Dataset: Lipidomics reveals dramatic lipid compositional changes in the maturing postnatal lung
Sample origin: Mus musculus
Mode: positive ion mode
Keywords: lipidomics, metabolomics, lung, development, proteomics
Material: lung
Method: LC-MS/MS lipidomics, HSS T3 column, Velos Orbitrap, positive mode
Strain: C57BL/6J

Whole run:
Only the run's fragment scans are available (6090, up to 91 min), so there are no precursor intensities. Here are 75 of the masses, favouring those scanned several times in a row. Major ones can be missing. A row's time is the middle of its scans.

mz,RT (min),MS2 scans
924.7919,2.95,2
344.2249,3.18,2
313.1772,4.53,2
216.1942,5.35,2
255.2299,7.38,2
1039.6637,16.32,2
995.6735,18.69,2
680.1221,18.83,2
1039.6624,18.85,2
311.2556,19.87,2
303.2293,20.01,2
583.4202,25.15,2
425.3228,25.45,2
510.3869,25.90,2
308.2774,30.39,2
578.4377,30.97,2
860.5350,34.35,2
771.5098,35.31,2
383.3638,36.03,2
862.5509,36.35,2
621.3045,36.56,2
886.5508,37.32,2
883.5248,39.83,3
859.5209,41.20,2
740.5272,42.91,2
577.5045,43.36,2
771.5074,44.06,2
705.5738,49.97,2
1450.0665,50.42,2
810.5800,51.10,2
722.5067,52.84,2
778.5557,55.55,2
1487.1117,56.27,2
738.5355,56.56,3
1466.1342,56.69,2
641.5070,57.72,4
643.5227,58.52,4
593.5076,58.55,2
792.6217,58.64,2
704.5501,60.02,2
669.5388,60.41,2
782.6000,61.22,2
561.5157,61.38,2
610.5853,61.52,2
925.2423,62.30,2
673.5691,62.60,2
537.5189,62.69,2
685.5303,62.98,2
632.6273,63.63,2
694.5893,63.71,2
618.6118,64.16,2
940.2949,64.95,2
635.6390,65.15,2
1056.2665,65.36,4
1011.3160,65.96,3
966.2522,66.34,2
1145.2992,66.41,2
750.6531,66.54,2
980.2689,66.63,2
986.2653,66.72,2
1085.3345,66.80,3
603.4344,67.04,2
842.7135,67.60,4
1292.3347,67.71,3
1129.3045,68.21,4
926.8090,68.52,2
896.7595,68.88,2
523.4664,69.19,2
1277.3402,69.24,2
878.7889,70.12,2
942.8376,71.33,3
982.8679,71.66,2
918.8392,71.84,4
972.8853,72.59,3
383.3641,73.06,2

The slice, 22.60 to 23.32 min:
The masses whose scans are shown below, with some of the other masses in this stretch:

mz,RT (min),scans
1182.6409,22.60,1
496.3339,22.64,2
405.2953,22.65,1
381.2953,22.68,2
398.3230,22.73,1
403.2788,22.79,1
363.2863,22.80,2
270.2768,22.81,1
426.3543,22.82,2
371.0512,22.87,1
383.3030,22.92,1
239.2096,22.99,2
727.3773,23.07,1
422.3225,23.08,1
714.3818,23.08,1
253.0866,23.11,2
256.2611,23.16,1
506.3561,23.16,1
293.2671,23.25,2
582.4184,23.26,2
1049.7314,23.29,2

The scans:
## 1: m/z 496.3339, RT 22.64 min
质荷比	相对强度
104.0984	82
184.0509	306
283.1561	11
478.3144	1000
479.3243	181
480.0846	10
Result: Ion formula C24H51NO7P+; adduct and structure open. A better scan would help confirm this. Much of the strong signal is not assigned to this ion.

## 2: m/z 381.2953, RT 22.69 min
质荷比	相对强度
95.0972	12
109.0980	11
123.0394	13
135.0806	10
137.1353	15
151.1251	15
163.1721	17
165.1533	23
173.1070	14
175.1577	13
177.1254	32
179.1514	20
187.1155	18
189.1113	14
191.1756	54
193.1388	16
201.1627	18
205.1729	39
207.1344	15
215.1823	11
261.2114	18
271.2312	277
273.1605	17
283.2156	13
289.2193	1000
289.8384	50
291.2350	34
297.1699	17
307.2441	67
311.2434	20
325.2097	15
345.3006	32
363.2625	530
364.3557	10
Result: Ion formula C23H41O4+; adduct and structure open. A better scan would help confirm this. Much of the strong signal is not assigned to this ion.

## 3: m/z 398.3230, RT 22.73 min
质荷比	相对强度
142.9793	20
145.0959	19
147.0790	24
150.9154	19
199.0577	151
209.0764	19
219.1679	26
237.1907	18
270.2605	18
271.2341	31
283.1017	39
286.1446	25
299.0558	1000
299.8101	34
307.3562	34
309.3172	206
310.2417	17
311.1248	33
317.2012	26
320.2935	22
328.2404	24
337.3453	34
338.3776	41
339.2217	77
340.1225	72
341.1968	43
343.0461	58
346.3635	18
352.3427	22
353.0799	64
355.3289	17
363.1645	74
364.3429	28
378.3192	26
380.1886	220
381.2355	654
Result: Best ion formula, uncertain: C23H44NO4+. Another ion of the same compound would help confirm this. Much of the strong signal is not assigned to this ion.

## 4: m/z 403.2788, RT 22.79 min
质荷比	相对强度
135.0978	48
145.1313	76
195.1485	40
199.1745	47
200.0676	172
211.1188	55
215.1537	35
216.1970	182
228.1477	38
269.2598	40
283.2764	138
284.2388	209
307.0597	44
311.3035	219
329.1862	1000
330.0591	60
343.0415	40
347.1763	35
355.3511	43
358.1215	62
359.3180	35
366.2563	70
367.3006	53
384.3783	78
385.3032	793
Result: Ion formula C23H40NaO4+; adduct and structure open. Another ion of the same compound would help confirm this.

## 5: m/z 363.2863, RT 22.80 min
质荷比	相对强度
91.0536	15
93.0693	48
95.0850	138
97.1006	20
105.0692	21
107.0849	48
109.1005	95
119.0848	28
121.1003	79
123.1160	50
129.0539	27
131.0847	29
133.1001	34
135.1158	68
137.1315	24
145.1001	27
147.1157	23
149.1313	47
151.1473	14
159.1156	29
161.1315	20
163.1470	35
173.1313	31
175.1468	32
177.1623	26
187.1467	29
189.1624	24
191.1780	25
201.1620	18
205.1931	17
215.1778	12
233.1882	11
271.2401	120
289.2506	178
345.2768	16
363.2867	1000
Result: Ion formula C23H39O3+; adduct and structure open.
Peaks: 91.0536: C7H7+ | 93.0693: C7H9+ | 95.0850: C7H11+ | 97.1006: C7H13+ | 105.0692: C8H9+ | 107.0849: C8H11+ | 109.1005: C8H13+ | 119.0848: C9H11+ | 121.1003: C9H13+ | 123.1160: C9H15+ | 129.0539: C6H9O3+ | 131.0847: C10H11+ | 133.1001: C10H13+ | 135.1158: C10H15+ | 137.1315: C10H17+ | 145.1001: C11H13+ | 147.1157: C11H15+ | 149.1313: C11H17+ | 151.1473: C11H19+ | 159.1156: C12H15+ | 161.1315: C12H17+ | 163.1470: C12H19+ | 173.1313: C13H17+ | 175.1468: C13H19+ | 177.1623: C13H21+ | 187.1467: C14H19+ | 189.1624: C14H21+ | 191.1780: C14H23+ | 201.1620: C15H21+ | 205.1931: C15H25+ | 215.1778: C16H23+ | 233.1882: C16H25O+ | 271.2401: C20H31+ loss of C3H8O3 | 289.2506: C20H33O+ loss of C3H6O2 | 345.2768: C23H37O2+ loss of H2O | 363.2867: C23H39O3+ precursor

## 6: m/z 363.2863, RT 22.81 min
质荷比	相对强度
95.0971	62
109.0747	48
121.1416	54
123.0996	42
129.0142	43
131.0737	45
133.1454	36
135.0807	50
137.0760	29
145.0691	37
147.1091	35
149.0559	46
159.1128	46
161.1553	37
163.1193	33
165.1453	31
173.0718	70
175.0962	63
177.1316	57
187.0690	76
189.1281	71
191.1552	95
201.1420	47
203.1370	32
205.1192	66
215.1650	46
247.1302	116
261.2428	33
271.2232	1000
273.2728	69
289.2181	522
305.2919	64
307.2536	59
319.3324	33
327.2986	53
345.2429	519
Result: Ion formula C23H39O3+; adduct and structure open. A better scan would help confirm this. Much of the strong signal is not assigned to this ion.

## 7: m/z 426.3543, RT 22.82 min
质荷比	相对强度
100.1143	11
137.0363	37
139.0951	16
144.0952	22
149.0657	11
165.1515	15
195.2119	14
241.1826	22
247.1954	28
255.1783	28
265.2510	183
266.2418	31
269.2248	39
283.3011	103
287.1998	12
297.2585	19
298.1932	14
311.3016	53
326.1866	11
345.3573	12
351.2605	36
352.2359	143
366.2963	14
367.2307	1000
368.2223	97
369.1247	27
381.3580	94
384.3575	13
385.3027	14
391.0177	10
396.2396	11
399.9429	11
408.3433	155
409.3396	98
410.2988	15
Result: Best ion formula, uncertain: C25H48NO4+. Much of the strong signal is not assigned to this ion.

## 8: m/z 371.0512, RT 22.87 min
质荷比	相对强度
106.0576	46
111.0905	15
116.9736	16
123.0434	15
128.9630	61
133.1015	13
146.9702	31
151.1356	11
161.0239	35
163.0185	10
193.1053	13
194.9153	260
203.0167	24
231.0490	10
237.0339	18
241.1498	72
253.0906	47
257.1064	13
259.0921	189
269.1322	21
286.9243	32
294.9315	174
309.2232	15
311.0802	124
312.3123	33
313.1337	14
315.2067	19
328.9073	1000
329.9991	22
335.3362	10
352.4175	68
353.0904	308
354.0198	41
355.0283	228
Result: Likely metal adduct ion. A better scan would help confirm this.

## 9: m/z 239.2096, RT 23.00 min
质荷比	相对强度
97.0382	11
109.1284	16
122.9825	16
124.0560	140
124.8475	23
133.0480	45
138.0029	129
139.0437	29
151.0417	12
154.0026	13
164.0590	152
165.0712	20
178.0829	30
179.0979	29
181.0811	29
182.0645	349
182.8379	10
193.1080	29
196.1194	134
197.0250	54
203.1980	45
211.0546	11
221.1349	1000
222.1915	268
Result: Ion formula C14H27N2O+; adduct and structure open. A better scan would help confirm this. Much of the strong signal is not assigned to this ion.

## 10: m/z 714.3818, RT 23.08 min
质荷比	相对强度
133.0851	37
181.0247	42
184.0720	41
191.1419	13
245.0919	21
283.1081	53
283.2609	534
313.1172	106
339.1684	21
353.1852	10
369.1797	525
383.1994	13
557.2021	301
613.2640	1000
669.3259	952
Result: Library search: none. Formula candidates: C30H61NNaO16+, score 0.19. Mass differences fit C2H7N to 669.3259.

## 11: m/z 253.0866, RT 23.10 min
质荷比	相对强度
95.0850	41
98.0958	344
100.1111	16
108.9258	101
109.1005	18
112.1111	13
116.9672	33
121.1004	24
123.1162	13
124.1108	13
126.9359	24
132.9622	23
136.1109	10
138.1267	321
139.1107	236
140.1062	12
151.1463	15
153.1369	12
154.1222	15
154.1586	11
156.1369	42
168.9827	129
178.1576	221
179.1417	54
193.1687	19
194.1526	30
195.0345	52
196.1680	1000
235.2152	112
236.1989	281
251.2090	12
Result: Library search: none. Formula: undetermined. Low-mass fragments fit 139.1107 C9H15O+, 98.0958 C6H12N+.

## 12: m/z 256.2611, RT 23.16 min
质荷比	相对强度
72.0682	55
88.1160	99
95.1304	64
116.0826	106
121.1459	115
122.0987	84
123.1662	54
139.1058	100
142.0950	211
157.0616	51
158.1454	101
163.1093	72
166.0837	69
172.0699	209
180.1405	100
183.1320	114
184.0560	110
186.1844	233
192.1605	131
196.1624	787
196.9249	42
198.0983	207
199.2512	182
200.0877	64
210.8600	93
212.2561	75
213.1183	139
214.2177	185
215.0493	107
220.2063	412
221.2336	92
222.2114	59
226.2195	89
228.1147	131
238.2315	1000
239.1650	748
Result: Best ion formula, uncertain: C16H34NO+. Much of the strong signal is not assigned to this ion.

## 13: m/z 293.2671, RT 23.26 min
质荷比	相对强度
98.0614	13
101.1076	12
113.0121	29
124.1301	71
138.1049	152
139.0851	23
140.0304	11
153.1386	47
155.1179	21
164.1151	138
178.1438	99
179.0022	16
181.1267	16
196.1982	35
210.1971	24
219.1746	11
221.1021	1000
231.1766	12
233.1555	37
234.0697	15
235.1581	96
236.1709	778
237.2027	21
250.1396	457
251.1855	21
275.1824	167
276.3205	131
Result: Ion formula C17H33N4+; adduct and structure open. A better scan would help confirm this. Much of the strong signal is not assigned to this ion.

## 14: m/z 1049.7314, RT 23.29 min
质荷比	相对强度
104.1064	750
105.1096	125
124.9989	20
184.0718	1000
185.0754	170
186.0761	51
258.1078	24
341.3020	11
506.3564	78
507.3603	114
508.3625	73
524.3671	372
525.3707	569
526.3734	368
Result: Best ion formula, uncertain: C52H109N2O14P2+. The selected precursor is its M+2 isotope peak.

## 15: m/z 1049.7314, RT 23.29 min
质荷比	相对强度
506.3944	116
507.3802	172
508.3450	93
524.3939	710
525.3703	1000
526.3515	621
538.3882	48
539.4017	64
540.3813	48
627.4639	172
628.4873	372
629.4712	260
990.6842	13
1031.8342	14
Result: Best ion formula, uncertain: C52H109N2O14P2+. The selected precursor is its M+2 isotope peak.

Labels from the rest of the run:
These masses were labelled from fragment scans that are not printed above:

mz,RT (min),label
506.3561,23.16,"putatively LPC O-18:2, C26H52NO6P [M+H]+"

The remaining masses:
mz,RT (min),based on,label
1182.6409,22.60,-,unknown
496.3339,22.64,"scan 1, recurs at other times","probably C24H51NO7P+ (the spectrum may be mixed) (perhaps background, or a peak's tail)"
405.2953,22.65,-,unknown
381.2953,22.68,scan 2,probably C23H41O4+ (the spectrum may be mixed)
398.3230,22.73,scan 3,tentatively C23H44NO4+ (the spectrum may be mixed)
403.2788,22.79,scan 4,probably C23H40NaO4+
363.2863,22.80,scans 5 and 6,C23H39O3+
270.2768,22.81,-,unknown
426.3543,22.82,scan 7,tentatively C25H48NO4+ (the spectrum may be mixed)
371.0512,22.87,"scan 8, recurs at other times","probably a metal adduct ion (perhaps background, or a peak's tail)"
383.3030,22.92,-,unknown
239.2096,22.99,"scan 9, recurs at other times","probably C14H27N2O+ (the spectrum may be mixed) (perhaps background, or a peak's tail)"
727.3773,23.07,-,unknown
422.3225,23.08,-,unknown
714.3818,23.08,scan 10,unknown
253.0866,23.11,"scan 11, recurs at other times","unknown (perhaps background, or a peak's tail)"
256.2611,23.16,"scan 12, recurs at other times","tentatively C16H34NO+ (the spectrum may be mixed) (perhaps background, or a peak's tail)"
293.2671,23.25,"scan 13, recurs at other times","probably C17H33N4+ (the spectrum may be mixed) (perhaps background, or a peak's tail)"
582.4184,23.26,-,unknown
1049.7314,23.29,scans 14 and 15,perhaps an isotope peak of C52H109N2O14P2+